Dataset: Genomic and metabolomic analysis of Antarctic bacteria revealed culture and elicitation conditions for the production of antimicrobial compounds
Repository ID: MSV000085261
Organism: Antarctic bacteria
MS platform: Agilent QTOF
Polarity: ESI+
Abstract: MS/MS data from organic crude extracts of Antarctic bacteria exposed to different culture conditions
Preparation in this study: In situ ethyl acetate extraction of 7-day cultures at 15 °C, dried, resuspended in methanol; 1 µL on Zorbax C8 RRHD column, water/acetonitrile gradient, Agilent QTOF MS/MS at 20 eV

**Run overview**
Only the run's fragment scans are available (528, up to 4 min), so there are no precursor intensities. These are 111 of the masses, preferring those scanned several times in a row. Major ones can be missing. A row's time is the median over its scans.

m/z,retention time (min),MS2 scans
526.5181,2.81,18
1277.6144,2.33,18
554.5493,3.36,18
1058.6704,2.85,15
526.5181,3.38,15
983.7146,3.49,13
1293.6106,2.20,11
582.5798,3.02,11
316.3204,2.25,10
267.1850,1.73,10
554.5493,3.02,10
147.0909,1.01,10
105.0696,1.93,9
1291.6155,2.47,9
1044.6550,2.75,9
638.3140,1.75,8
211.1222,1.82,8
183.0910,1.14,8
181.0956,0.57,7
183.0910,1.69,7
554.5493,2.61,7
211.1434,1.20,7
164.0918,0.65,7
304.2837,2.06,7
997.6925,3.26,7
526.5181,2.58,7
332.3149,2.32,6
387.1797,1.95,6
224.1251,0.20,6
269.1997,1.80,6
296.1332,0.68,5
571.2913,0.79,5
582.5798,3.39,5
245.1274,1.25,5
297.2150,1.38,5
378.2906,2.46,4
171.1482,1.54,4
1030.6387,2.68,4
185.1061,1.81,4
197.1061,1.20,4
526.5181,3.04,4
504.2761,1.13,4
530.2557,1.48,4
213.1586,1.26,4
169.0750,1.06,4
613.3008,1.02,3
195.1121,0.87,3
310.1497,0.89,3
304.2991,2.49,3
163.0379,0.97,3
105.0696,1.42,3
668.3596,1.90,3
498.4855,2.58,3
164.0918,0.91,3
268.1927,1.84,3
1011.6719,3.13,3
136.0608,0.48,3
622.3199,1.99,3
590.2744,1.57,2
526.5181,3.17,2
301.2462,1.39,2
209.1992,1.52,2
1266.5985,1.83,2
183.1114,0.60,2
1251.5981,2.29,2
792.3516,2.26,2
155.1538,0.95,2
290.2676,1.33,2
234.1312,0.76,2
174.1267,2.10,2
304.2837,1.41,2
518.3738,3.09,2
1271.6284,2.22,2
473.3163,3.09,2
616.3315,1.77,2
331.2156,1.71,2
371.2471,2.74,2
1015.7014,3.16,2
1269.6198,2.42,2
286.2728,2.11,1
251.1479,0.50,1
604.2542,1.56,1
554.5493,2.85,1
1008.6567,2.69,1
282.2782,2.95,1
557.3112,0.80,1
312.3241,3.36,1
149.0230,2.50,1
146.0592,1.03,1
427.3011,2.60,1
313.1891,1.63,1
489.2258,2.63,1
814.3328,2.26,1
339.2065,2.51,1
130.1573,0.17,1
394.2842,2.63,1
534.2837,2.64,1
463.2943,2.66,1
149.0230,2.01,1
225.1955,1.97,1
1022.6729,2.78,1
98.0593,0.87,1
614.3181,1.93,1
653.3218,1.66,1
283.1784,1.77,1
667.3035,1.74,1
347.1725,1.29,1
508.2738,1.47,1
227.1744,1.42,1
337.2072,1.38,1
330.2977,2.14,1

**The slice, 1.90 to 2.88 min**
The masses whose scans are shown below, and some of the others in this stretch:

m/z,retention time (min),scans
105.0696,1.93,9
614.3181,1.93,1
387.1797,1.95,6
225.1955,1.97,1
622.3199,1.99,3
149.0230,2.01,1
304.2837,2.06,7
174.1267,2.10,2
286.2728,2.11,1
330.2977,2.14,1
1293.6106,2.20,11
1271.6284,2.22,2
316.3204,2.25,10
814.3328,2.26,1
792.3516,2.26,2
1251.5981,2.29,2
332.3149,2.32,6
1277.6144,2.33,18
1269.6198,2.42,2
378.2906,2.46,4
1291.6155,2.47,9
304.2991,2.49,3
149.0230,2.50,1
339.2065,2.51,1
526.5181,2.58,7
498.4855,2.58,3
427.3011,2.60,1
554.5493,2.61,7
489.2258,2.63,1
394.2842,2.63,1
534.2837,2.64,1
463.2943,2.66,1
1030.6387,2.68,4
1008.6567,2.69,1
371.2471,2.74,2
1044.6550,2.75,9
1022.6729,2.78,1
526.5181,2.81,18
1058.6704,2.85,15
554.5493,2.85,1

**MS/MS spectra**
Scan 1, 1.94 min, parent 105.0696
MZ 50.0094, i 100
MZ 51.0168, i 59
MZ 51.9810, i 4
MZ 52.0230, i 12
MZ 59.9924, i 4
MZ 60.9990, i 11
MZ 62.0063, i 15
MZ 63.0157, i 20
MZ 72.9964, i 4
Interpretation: Ion formula C8H9+; adduct and structure open. Some main peaks are unassigned, so the spectrum may be mixed.

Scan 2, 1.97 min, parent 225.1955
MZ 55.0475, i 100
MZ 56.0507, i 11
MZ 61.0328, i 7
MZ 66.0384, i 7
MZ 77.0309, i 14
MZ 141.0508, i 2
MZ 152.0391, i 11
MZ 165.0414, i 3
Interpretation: Ion formula probably C13H25N2O+. This scan alone may not settle the call. Some main peaks are unassigned, so the spectrum may be mixed.

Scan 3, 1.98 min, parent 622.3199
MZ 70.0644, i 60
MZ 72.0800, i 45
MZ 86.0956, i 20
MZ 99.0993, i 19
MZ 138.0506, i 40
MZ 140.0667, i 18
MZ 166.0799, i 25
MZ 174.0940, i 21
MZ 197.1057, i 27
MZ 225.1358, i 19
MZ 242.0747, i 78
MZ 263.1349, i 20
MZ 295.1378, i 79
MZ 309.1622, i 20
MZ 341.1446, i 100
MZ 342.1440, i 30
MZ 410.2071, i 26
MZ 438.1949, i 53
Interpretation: Low-mass fragments fit 86.0956 C5H12N+, 72.0800 C4H10N+, 70.0644 C4H8N+. No formula scored well. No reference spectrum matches.

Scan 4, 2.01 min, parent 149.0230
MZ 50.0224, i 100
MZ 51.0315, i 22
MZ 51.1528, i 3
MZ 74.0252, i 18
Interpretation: Ion formula probably C8H5O3+. Some main peaks are unassigned, so the spectrum may be mixed.

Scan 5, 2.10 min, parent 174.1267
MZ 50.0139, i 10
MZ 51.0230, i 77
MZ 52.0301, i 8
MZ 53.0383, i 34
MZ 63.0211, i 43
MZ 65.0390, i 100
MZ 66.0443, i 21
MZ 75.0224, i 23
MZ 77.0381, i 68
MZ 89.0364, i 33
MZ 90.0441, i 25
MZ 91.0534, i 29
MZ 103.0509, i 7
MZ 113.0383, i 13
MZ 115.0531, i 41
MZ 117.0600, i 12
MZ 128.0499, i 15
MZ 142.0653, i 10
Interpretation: Ion formula C12H16N+; adduct and structure open.
Peak formulas, by exact mass:
115.0531 C9H7+
91.0534 C7H7+
77.0381 C6H5+
65.0390 C5H5+
63.0211 C5H3+
53.0383 C4H5+
51.0230 C4H3+

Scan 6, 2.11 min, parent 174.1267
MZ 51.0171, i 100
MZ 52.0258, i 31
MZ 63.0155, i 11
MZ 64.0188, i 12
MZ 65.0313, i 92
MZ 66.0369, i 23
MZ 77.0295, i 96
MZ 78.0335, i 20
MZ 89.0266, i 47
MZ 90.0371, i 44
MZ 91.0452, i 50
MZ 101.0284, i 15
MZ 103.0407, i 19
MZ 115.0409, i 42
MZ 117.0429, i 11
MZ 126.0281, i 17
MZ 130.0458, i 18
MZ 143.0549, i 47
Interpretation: Ion formula probably C12H16N+. Some main peaks are unassigned, so the spectrum may be mixed.

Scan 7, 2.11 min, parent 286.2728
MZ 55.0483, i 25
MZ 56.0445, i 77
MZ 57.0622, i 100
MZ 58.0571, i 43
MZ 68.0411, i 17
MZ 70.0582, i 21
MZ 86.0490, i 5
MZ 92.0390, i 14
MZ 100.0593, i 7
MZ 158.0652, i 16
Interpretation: Ion formula probably C17H36NO2+. Some main peaks are unassigned, so the spectrum may be mixed.

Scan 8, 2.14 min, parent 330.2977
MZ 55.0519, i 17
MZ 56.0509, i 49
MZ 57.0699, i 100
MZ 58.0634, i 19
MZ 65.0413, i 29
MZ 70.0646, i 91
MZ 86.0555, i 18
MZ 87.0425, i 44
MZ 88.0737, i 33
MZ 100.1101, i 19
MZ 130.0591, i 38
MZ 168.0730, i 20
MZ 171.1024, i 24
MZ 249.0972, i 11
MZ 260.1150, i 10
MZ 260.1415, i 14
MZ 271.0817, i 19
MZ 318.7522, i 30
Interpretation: Ion formula probably C19H40NO3+.
Peak formulas, by exact mass:
171.1024 C9H15O3+
87.0425 C4H7O2+
70.0646 C4H8N+
58.0634 C3H8N+
57.0699 C4H9+
56.0509 C3H6N+

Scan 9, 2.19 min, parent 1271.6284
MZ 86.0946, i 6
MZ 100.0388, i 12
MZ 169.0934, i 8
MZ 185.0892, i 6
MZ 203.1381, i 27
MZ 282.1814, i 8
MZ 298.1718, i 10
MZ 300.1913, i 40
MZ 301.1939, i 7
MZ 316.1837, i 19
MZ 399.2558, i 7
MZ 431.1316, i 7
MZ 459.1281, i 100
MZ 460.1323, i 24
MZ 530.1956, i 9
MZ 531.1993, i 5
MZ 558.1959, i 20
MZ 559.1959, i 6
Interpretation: Ion formula C62H87N12O17+; adduct and structure open. Likely class: Peptidomimetics.
Peak formulas, by exact mass:
203.1381 C9H19N2O3+
100.0388 C4H6NO2+
86.0946 C5H12N+

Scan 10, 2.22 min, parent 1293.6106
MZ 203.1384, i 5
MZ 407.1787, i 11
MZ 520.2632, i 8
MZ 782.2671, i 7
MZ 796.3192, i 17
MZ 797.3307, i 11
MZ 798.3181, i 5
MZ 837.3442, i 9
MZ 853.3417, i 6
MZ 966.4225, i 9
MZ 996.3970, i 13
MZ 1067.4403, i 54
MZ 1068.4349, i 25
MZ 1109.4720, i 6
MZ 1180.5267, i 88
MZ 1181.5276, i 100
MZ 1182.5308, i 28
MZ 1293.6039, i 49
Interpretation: Tentatively Actinomycin X0(beta), Cc1c2oc3c(C)ccc(C(=O)NC4C(=O)NC(C(C)C)C(=O)N5CCCC5C(=O)N(C)CC(=O)N(C)C(C(C)C)C(=O)OC4C)c3nc-2c(C(=O)NC2C(=O)NC(C(C)C)C(=O)N3CC(O)CC3C(=O)N(C)CC(=O)N(C)C(C(C)C)C(=O)OC2C)c(N)c1=O or a related isomer (C62H86N12O17, [M+Na]+).
Structure candidates for C62H86N12O17 [M+Na]+, most likely first:
Actinomycin X0(beta), Cc1c2oc3c(C)ccc(C(=O)NC4C(=O)NC(C(C)C)C(=O)N5CCCC5C(=O)N(C)CC(=O)N(C)C(C(C)C)C(=O)OC4C)c3nc-2c(C(=O)NC2C(=O)NC(C(C)C)C(=O)N3CC(O)CC3C(=O)N(C)CC(=O)N(C)C(C(C)C)C(=O)OC2C)c(N)c1=O 21%
Cc1c2oc3c(C)ccc(C(=O)NC4C(=O)NC(C(C)C)C(=O)N5CC(O)CC5C(=O)N(C)CC(=O)N(C)C(C(C)C)C(=O)OC4C)c3nc-2c(C(=O)NC2C(=O)NC(C(C)C)C(=O)N3CCCC3C(=O)N(C)CC(=O)N(C)C(C(C)C)C(=O)OC2C)c(N)c1=O 7%
none of these 72%

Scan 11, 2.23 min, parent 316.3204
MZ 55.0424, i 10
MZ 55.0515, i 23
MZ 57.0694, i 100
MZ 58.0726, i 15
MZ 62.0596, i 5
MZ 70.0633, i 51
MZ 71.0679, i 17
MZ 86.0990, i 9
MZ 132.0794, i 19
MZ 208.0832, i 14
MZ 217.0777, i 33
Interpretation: Ion formula C19H42NO2+; adduct and structure open.
Peak formulas, by exact mass:
70.0633 C4H8N+
62.0596 C2H8NO+
57.0694 C4H9+

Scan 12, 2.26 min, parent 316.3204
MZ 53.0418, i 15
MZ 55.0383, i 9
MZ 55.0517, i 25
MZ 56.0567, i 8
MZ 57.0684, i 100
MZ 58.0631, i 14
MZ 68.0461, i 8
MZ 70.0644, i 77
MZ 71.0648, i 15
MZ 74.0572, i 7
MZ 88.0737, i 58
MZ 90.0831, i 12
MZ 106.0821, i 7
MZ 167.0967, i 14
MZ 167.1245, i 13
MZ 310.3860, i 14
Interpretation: Ion formula C19H42NO2+; adduct and structure open. This scan alone may not settle the call. Some main peaks are unassigned, so the spectrum may be mixed.

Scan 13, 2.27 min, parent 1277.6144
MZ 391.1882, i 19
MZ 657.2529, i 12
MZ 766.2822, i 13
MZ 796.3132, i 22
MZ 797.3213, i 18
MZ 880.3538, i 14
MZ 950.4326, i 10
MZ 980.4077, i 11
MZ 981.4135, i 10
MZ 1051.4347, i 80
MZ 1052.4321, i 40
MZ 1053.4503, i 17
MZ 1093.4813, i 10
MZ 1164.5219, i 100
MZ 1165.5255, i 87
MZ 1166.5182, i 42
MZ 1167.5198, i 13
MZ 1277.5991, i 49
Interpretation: Ion C62H86N12NaO16+, likely [M+Na]+ of C62H86N12O16; structure open.
Structure candidates for C62H86N12O16 [M+Na]+, most likely first:
Actinomycin D, Cc1c2oc3c(C)ccc(C(=O)NC4C(=O)NC(C(C)C)C(=O)N5CCCC5C(=O)N(C)CC(=O)N(C)C(C(C)C)C(=O)OC4C)c3nc-2c(C(=O)NC2C(=O)NC(C(C)C)C(=O)N3CCCC3C(=O)N(C)CC(=O)N(C)C(C(C)C)C(=O)OC2C)c(N)c1=O 16%
Cc1c2oc3c(C)ccc(C(=O)OC(C)C4NC(=O)C(C(C)C)N(C)C(=O)CN(C)C(=O)C5CCCN5C(=O)C(C(C)C)NC4=O)c3nc-2c(C(=O)OC(C)C2NC(=O)C(C(C)C)N(C)C(=O)CN(C)C(=O)C3CCCN3C(=O)C(C(C)C)NC2=O)c(N)c1=O 9%
Cc1c2oc3c(C)ccc(C(=O)NC4C(=O)NC(C(C)C)C(=O)N5CCCC5C(=O)N(C)CC(=O)N(C)C(C(C)C)C(=O)OC4C)c3nc-2c(C(=O)NC2C(=O)CC2OC(=O)C(C(C)C)N(C)C(=O)CN(C)C(=O)C2CCCN2C(=O)C(N)C(C)C)c(N)c1=O 6%
Actinomycin D-CD, CCC(C)C1NC(=O)C(NC(=O)c2cccc3oc4c(C)c(=O)c(N)c(C(=O)NC5C(=O)NC(C(C)C)C(=O)N6CCCC6C(=O)N(C)CC(=O)N(C)C(C(C)C)C(=O)OC5C)c-4nc23)C(C)OC(=O)C(C(C)C)N(C)C(=O)CN(C)C(=O)C2CCCN2C1=O 5%
none of these 64%

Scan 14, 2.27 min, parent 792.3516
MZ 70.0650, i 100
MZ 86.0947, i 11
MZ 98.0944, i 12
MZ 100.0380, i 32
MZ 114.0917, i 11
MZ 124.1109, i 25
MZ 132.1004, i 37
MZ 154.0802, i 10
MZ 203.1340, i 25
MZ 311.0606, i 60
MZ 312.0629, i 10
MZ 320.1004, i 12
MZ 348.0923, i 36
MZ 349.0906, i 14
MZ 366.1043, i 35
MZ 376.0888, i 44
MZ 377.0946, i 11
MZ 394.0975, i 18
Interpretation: Low-mass fragments fit 86.0947 C5H12N+, 70.0650 C4H8N+. No formula scored well. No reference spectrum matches.

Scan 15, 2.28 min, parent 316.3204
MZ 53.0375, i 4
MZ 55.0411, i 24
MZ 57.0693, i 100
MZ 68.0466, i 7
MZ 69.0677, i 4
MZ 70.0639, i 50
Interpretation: Tentatively 2-[2-hydroxyethyl(pentadecyl)amino]ethanol, CCCCCCCCCCCCCCCN(CCO)CCO or a related isomer (C19H41NO2, [M+H]+). Likely class: Organonitrogen compounds.
Peak formulas, by exact mass:
70.0639 C4H8N+
57.0693 C4H9+

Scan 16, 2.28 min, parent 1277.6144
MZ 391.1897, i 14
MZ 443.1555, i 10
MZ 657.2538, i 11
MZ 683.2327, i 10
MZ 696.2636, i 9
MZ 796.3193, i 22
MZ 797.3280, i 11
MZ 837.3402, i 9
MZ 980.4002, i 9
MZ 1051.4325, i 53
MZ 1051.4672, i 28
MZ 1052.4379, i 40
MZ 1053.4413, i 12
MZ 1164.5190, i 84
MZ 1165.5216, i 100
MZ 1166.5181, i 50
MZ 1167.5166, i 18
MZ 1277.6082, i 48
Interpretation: Ion C62H86N12NaO16+, likely [M+Na]+ of C62H86N12O16; structure open. This scan alone may not settle the call.
Structure candidates for C62H86N12O16 [M+Na]+, most likely first:
Actinomycin D, Cc1c2oc3c(C)ccc(C(=O)NC4C(=O)NC(C(C)C)C(=O)N5CCCC5C(=O)N(C)CC(=O)N(C)C(C(C)C)C(=O)OC4C)c3nc-2c(C(=O)NC2C(=O)NC(C(C)C)C(=O)N3CCCC3C(=O)N(C)CC(=O)N(C)C(C(C)C)C(=O)OC2C)c(N)c1=O 15%
Cc1c2oc3c(C)ccc(C(=O)OC(C)C4NC(=O)C(C(C)C)N(C)C(=O)CN(C)C(=O)C5CCCN5C(=O)C(C(C)C)NC4=O)c3nc-2c(C(=O)OC(C)C2NC(=O)C(C(C)C)N(C)C(=O)CN(C)C(=O)C3CCCN3C(=O)C(C(C)C)NC2=O)c(N)c1=O 8%
Cc1c2oc3c(C)ccc(C(=O)NC4C(=O)NC(C(C)C)C(=O)N5CCCC5C(=O)N(C)CC(=O)N(C)C(C(C)C)C(=O)OC4C)c3nc-2c(C(=O)NC2C(=O)CC2OC(=O)C(C(C)C)N(C)C(=O)CN(C)C(=O)C2CCCN2C(=O)C(N)C(C)C)c(N)c1=O 5%
Actinomycin D-CD, CCC(C)C1NC(=O)C(NC(=O)c2cccc3oc4c(C)c(=O)c(N)c(C(=O)NC5C(=O)NC(C(C)C)C(=O)N6CCCC6C(=O)N(C)CC(=O)N(C)C(C(C)C)C(=O)OC5C)c-4nc23)C(C)OC(=O)C(C(C)C)N(C)C(=O)CN(C)C(=O)C2CCCN2C1=O 4%
none of these 68%

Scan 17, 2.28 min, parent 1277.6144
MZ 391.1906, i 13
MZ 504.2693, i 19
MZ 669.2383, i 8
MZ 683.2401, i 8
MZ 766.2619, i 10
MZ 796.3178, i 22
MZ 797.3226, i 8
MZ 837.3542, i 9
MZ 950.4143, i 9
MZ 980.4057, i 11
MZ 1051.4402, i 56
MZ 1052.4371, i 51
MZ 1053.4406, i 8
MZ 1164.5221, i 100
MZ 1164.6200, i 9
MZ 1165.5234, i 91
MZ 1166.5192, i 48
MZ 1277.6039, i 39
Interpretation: Ion C62H86N12NaO16+, likely [M+Na]+ of C62H86N12O16; structure open. Likely class: Peptidomimetics.
Structure candidates for C62H86N12O16 [M+Na]+, most likely first:
Actinomycin D, Cc1c2oc3c(C)ccc(C(=O)NC4C(=O)NC(C(C)C)C(=O)N5CCCC5C(=O)N(C)CC(=O)N(C)C(C(C)C)C(=O)OC4C)c3nc-2c(C(=O)NC2C(=O)NC(C(C)C)C(=O)N3CCCC3C(=O)N(C)CC(=O)N(C)C(C(C)C)C(=O)OC2C)c(N)c1=O 16%
Cc1c2oc3c(C)ccc(C(=O)OC(C)C4NC(=O)C(C(C)C)N(C)C(=O)CN(C)C(=O)C5CCCN5C(=O)C(C(C)C)NC4=O)c3nc-2c(C(=O)OC(C)C2NC(=O)C(C(C)C)N(C)C(=O)CN(C)C(=O)C3CCCN3C(=O)C(C(C)C)NC2=O)c(N)c1=O 9%
Cc1c2oc3c(C)ccc(C(=O)NC4C(=O)NC(C(C)C)C(=O)N5CCCC5C(=O)N(C)CC(=O)N(C)C(C(C)C)C(=O)OC4C)c3nc-2c(C(=O)NC2C(=O)CC2OC(=O)C(C(C)C)N(C)C(=O)CN(C)C(=O)C2CCCN2C(=O)C(N)C(C)C)c(N)c1=O 6%
Actinomycin D-CD, CCC(C)C1NC(=O)C(NC(=O)c2cccc3oc4c(C)c(=O)c(N)c(C(=O)NC5C(=O)NC(C(C)C)C(=O)N6CCCC6C(=O)N(C)CC(=O)N(C)C(C(C)C)C(=O)OC5C)c-4nc23)C(C)OC(=O)C(C(C)C)N(C)C(=O)CN(C)C(=O)C2CCCN2C1=O 5%
none of these 64%

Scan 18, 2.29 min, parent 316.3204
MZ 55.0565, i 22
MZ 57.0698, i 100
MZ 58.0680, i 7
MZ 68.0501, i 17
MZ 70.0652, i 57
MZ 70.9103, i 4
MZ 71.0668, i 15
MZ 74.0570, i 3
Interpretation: Tentatively 2-[2-hydroxyethyl(pentadecyl)amino]ethanol, CCCCCCCCCCCCCCCN(CCO)CCO or a related isomer (C19H41NO2, [M+H]+).
Peak formulas, by exact mass:
70.0652 C4H8N+
68.0501 C4H6N+
57.0698 C4H9+

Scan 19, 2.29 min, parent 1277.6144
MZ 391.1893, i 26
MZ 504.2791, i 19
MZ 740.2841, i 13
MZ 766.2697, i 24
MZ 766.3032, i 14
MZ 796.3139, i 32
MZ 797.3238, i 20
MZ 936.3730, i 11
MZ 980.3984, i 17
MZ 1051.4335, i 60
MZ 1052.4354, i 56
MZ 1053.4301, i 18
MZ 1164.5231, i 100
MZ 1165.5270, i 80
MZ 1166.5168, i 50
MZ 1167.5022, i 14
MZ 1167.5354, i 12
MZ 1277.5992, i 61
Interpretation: Ion C62H86N12NaO16+, likely [M+Na]+ of C62H86N12O16; structure open. This scan alone may not settle the call.
Structure candidates for C62H86N12O16 [M+Na]+, most likely first:
Actinomycin D, Cc1c2oc3c(C)ccc(C(=O)NC4C(=O)NC(C(C)C)C(=O)N5CCCC5C(=O)N(C)CC(=O)N(C)C(C(C)C)C(=O)OC4C)c3nc-2c(C(=O)NC2C(=O)NC(C(C)C)C(=O)N3CCCC3C(=O)N(C)CC(=O)N(C)C(C(C)C)C(=O)OC2C)c(N)c1=O 15%
Cc1c2oc3c(C)ccc(C(=O)OC(C)C4NC(=O)C(C(C)C)N(C)C(=O)CN(C)C(=O)C5CCCN5C(=O)C(C(C)C)NC4=O)c3nc-2c(C(=O)OC(C)C2NC(=O)C(C(C)C)N(C)C(=O)CN(C)C(=O)C3CCCN3C(=O)C(C(C)C)NC2=O)c(N)c1=O 8%
Cc1c2oc3c(C)ccc(C(=O)NC4C(=O)NC(C(C)C)C(=O)N5CCCC5C(=O)N(C)CC(=O)N(C)C(C(C)C)C(=O)OC4C)c3nc-2c(C(=O)NC2C(=O)CC2OC(=O)C(C(C)C)N(C)C(=O)CN(C)C(=O)C2CCCN2C(=O)C(N)C(C)C)c(N)c1=O 5%
Actinomycin D-CD, CCC(C)C1NC(=O)C(NC(=O)c2cccc3oc4c(C)c(=O)c(N)c(C(=O)NC5C(=O)NC(C(C)C)C(=O)N6CCCC6C(=O)N(C)CC(=O)N(C)C(C(C)C)C(=O)OC5C)c-4nc23)C(C)OC(=O)C(C(C)C)N(C)C(=O)CN(C)C(=O)C2CCCN2C1=O 4%
none of these 68%

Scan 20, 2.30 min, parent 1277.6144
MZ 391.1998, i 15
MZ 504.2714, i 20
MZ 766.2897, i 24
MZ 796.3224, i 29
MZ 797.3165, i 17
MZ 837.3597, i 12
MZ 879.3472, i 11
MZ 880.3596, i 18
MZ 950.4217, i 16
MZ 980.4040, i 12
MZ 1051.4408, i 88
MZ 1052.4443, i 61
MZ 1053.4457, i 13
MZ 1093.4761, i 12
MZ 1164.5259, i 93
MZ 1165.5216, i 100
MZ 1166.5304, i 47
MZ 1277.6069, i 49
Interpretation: Ion C62H86N12NaO16+, likely [M+Na]+ of C62H86N12O16; structure open. Likely class: Peptidomimetics.
Structure candidates for C62H86N12O16 [M+Na]+, most likely first:
Actinomycin D, Cc1c2oc3c(C)ccc(C(=O)NC4C(=O)NC(C(C)C)C(=O)N5CCCC5C(=O)N(C)CC(=O)N(C)C(C(C)C)C(=O)OC4C)c3nc-2c(C(=O)NC2C(=O)NC(C(C)C)C(=O)N3CCCC3C(=O)N(C)CC(=O)N(C)C(C(C)C)C(=O)OC2C)c(N)c1=O 16%
Cc1c2oc3c(C)ccc(C(=O)OC(C)C4NC(=O)C(C(C)C)N(C)C(=O)CN(C)C(=O)C5CCCN5C(=O)C(C(C)C)NC4=O)c3nc-2c(C(=O)OC(C)C2NC(=O)C(C(C)C)N(C)C(=O)CN(C)C(=O)C3CCCN3C(=O)C(C(C)C)NC2=O)c(N)c1=O 9%
Cc1c2oc3c(C)ccc(C(=O)NC4C(=O)NC(C(C)C)C(=O)N5CCCC5C(=O)N(C)CC(=O)N(C)C(C(C)C)C(=O)OC4C)c3nc-2c(C(=O)NC2C(=O)CC2OC(=O)C(C(C)C)N(C)C(=O)CN(C)C(=O)C2CCCN2C(=O)C(N)C(C)C)c(N)c1=O 6%
Actinomycin D-CD, CCC(C)C1NC(=O)C(NC(=O)c2cccc3oc4c(C)c(=O)c(N)c(C(=O)NC5C(=O)NC(C(C)C)C(=O)N6CCCC6C(=O)N(C)CC(=O)N(C)C(C(C)C)C(=O)OC5C)c-4nc23)C(C)OC(=O)C(C(C)C)N(C)C(=O)CN(C)C(=O)C2CCCN2C1=O 5%
none of these 64%

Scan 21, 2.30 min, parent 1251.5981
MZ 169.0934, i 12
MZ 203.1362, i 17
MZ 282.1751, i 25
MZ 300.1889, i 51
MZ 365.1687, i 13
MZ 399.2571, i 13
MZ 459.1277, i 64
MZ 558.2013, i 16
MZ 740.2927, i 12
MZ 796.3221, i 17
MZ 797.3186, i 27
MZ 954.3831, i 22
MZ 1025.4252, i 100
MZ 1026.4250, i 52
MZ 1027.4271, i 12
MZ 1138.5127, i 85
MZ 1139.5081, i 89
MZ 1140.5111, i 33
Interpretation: Ion C60H84N12NaO16+, likely [M+Na]+ of C60H84N12O16; structure open. This scan alone may not settle the call.
Structure candidates for C60H84N12O16 [M+Na]+, most likely first:
Actinomycin D4, CC1=C2Oc3c(C)ccc(C(=O)NC4C(=O)NC(C)C(=O)N5CCCC5C(=O)N(C)CC(=O)N(C)C(C(C)C)C(=O)OC4C)c3NC2C(C(=O)NC2C(=O)NC(C(C)C)C(=O)N3CCCC3C(=O)N(C)CC(=O)N(C)C(C(C)C)C(=O)OC2C)=C(N)C1=O 5%
Cc1c2oc3c(C)ccc(C(=O)NC4C(=O)NC(C(C)C)C(=O)N(C)CC(=O)N(C)CC(=O)N(C)C(C(C)C)C(=O)OC4C)c3nc-2c(C(=O)NC2C(=O)NC(C(C)C)C(=O)N3CCCC3C(=O)N(C)CC(=O)N(C)C(C(C)C)C(=O)OC2C)c(N)c1=O 4%
Cc1c2oc3c(C)ccc(C(=O)NC4C(=O)NC(C(C)C)C(=O)N5CCCC5C(=O)N(C)CC(=O)N(C)C(C(C)C)C(=O)OC4C)c3nc-2c(C(=O)NC2CC(C)OC(=O)C(C(C)C)N(C)C(=O)N(C)C(=O)CN(C)C(=O)C(C(C)C)NC2=O)c(N)c1=O 3%
Actinomycin F9, Cc1c2oc3c(C)ccc(C(=O)NC4C(O)=NC(C(C)C)C(=O)N5CCCC5C(=O)N(C)CC(=O)N(C)C(C(C)C)C(=O)OC4C)c3nc-2c(C(=O)NC2C(O)=NC(C(C)C)C(=O)N(C)CC(=O)N(C)CC(=O)N(C)C(C(C)C)C(=O)OC2C)c(N)c1=O 3%
none of these 85%

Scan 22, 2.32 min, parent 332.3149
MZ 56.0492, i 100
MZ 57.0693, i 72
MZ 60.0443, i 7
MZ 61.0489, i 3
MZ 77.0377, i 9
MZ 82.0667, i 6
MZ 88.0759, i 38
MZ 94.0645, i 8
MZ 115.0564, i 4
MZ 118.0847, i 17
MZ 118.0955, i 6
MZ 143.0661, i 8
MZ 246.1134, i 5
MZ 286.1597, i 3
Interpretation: Ion formula C19H42NO3+; adduct and structure open. Likely class: Organonitrogen compounds.
Peak formulas, by exact mass:
118.0847 C5H12NO2+
94.0645 C6H8N+
88.0759 C4H10NO+
77.0377 C6H5+
60.0443 C2H6NO+
57.0693 C4H9+
56.0492 C3H6N+
Structure candidates for C19H41NO3 [M+H]+, most likely first:
CCCCCCCCCCCCCCC[N+]([O-])(CCO)CCO (in silico) 13%
2-[3-dodecoxypropyl(2-hydroxyethyl)amino]ethanol, CCCCCCCCCCCCOCCCN(CCO)CCO 4%
CCCCCCCCCCCCCCOCN(CCO)CCO (in silico) 3%
none of these 80%

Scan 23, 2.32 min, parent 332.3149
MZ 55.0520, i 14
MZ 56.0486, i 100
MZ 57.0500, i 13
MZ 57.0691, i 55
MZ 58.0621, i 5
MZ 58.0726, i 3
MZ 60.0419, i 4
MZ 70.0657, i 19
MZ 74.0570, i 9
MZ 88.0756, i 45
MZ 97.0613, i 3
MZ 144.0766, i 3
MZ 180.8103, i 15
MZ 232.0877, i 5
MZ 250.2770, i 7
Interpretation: Ion formula C19H42NO3+; adduct and structure open. Likely class: Organonitrogen compounds.
Peak formulas, by exact mass:
88.0756 C4H10NO+
70.0657 C4H8N+
57.0691 C4H9+
56.0486 C3H6N+
Structure candidates for C19H41NO3 [M+H]+, most likely first:
CCCCCCCCCCCCCCC[N+]([O-])(CCO)CCO (in silico) 13%
2-[3-dodecoxypropyl(2-hydroxyethyl)amino]ethanol, CCCCCCCCCCCCOCCCN(CCO)CCO 4%
CCCCCCCCCCCCCCOCN(CCO)CCO (in silico) 3%
none of these 80%

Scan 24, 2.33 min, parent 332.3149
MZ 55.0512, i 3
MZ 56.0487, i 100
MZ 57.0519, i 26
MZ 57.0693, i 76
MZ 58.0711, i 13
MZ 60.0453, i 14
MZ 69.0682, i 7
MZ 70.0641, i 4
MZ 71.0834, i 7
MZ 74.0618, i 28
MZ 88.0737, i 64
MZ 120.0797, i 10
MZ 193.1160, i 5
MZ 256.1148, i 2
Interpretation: Ion formula C19H42NO3+; adduct and structure open. Likely class: Organonitrogen compounds.
Peak formulas, by exact mass:
69.0682 C5H9+
60.0453 C2H6NO+
57.0693 C4H9+
56.0487 C3H6N+
Structure candidates for C19H41NO3 [M+H]+, most likely first:
CCCCCCCCCCCCCCC[N+]([O-])(CCO)CCO (in silico) 13%
2-[3-dodecoxypropyl(2-hydroxyethyl)amino]ethanol, CCCCCCCCCCCCOCCCN(CCO)CCO 4%
CCCCCCCCCCCCCCOCN(CCO)CCO (in silico) 3%
none of these 80%

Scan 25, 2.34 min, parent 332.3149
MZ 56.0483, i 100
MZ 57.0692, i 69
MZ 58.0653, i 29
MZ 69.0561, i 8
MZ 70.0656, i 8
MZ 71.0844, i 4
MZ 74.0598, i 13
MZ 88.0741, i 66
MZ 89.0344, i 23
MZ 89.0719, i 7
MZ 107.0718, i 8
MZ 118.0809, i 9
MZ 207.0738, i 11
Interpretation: Ion formula C19H42NO3+; adduct and structure open. Likely class: Organonitrogen compounds.
Peak formulas, by exact mass:
88.0741 C4H10NO+
74.0598 C3H8NO+
71.0844 C5H11+
70.0656 C4H8N+
58.0653 C3H8N+
57.0692 C4H9+
56.0483 C3H6N+
Structure candidates for C19H41NO3 [M+H]+, most likely first:
CCCCCCCCCCCCCCC[N+]([O-])(CCO)CCO (in silico) 13%
2-[3-dodecoxypropyl(2-hydroxyethyl)amino]ethanol, CCCCCCCCCCCCOCCCN(CCO)CCO 4%
CCCCCCCCCCCCCCOCN(CCO)CCO (in silico) 3%
none of these 80%

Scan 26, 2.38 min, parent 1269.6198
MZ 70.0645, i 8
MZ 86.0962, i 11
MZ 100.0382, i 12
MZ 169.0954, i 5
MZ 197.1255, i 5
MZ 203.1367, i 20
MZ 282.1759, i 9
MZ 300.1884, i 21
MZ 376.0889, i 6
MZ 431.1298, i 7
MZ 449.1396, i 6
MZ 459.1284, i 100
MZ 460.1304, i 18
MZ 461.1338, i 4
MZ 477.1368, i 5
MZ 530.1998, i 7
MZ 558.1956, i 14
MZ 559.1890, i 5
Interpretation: Formula C62H84N12O17, ion [M+H]+. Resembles Actinomycin X2 (Cc1c2oc3c(C)ccc(C(=O)NC4C(=O)NC(C(C)C)C(=O)N5CCCC5C(=O)N(C)CC(=O)N(C)C(C(C)C)C(=O)OC4C)c3nc-2c(C(=O)NC2C(=O)NC(C(C)C)C(=O)N3CC(=O)CC3C(=O)N(C)CC(=O)N(C)C(C(C)C)C(=O)OC2C)c(N)c1=O) but not peak for peak; possibly an isomer.
Peak formulas, by exact mass:
100.0382 C4H6NO2+

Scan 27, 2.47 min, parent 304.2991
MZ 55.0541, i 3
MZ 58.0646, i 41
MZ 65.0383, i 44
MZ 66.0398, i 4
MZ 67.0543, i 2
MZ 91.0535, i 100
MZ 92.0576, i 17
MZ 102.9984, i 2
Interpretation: Benzododecinium, CCCCCCCCCCCC[N+](C)(C)Cc1ccccc1 or a close isomer (C21H38N, [M]+). Likely class: Benzene and substituted derivatives.
Peak formulas, by exact mass:
91.0535 C7H7+
65.0383 C5H5+
58.0646 C3H8N+

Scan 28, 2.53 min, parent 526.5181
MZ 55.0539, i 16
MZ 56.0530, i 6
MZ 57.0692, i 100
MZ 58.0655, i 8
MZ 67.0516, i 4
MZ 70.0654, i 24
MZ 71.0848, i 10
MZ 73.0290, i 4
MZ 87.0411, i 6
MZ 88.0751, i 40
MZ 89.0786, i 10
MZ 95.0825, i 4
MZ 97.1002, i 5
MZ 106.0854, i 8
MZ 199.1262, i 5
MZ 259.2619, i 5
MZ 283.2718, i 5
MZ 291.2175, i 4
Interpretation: Ion formula C33H68NO3+; adduct and structure open.
Peak formulas, by exact mass:
259.2619 C16H35O2+
97.1002 C7H13+
71.0848 C5H11+
57.0692 C4H9+
55.0539 C4H7+

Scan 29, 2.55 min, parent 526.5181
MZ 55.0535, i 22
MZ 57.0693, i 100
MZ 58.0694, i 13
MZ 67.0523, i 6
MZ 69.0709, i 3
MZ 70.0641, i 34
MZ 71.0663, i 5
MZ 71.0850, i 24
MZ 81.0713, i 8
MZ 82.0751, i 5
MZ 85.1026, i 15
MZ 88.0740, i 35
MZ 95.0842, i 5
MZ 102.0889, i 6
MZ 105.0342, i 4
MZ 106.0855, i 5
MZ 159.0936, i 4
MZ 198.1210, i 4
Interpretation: Ion formula C33H68NO3+; adduct and structure open.
Peak formulas, by exact mass:
95.0842 C7H11+
71.0850 C5H11+
57.0693 C4H9+
55.0535 C4H7+

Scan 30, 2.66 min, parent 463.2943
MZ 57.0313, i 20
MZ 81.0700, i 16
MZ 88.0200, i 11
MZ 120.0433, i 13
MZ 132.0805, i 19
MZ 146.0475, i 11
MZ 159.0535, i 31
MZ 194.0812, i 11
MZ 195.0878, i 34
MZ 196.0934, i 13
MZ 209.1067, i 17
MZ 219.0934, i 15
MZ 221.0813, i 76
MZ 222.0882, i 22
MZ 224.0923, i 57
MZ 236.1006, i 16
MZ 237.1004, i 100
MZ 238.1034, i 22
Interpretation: Low-mass fragments fit 132.0805 C9H10N+, 81.0700 C6H9+. No formula scored well. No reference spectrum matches.

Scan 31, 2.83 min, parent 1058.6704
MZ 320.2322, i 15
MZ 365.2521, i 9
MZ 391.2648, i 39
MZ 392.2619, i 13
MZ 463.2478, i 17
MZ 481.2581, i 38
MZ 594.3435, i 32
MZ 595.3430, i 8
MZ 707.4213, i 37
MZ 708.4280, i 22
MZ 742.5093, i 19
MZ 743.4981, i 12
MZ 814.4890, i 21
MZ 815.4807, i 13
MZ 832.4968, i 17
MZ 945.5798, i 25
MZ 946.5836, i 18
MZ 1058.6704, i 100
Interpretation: Ion C53H93N7NaO13+, likely [M+Na]+ of C53H93N7O13; structure open. Likely class: Peptidomimetics.

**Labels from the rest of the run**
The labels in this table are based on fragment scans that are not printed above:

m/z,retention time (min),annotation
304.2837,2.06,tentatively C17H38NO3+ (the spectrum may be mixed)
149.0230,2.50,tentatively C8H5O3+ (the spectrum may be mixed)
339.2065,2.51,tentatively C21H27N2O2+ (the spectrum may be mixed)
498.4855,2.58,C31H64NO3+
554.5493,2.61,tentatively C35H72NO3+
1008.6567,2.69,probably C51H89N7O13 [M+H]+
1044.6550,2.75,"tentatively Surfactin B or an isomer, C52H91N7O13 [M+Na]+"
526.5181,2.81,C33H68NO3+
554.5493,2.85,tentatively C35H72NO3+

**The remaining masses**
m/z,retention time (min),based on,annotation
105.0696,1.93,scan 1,probably C8H9+ (the spectrum may be mixed)
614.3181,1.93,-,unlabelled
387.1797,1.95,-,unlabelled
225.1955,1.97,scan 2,tentatively C13H25N2O+ (the spectrum may be mixed)
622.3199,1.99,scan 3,unlabelled
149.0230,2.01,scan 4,tentatively C8H5O3+ (the spectrum may be mixed)
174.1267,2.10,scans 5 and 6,C12H16N+
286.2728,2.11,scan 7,tentatively C17H36NO2+ (the spectrum may be mixed)
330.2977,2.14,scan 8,tentatively C19H40NO3+
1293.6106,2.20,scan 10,"tentatively Actinomycin X0(beta) or an isomer, C62H86N12O17 [M+Na]+"
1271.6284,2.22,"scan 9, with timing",probably [M+H]+ of the molecule that gives 1293.6106 (tentatively Actinomycin X0(beta) or an isomer)
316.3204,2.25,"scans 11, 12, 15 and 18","tentatively 2-[2-hydroxyethyl(pentadecyl)amino]ethanol or an isomer, C19H41NO2 [M+H]+, usually a lab contaminant"
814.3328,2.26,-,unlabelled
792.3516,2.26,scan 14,unlabelled
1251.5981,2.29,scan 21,probably C60H84N12O16 [M+Na]+
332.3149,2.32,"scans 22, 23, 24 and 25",C19H42NO3+
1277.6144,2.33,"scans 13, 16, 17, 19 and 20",probably C62H86N12O16 [M+Na]+
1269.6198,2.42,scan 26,"tentatively Actinomycin X2 or an isomer, C62H84N12O17 [M+H]+"
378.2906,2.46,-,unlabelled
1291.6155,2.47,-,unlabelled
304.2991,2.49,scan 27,"Benzododecinium or an isomer, C21H38N [M]+, usually a lab contaminant"
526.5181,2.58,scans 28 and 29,C33H68NO3+
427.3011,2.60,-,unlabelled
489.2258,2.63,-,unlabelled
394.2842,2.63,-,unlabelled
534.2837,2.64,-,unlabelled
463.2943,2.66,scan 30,unlabelled
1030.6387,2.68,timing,probably [M+Na]+ of the molecule that gives 1008.6567 (C51H89N7O13)
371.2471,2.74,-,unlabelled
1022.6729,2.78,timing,probably [M+H]+ of the molecule that gives 1044.6550 (tentatively Surfactin B or an isomer)
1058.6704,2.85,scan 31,probably C53H93N7O13 [M+Na]+

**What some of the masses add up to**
- At 2.20 min, 2 masses probably come from one molecule, tentatively Actinomycin X0(beta) or an isomer (C62H86N12O17): 1293.6106 [M+Na]+ and 1271.6284 [M+H]+.
- At 2.69 min, 2 masses probably come from one molecule, C51H89N7O13: 1008.6567 [M+H]+ and 1030.6387 [M+Na]+.
- At 2.75 min, 2 masses probably come from one molecule, tentatively Surfactin B or an isomer (C52H91N7O13): 1044.6550 [M+Na]+ and 1022.6729 [M+H]+.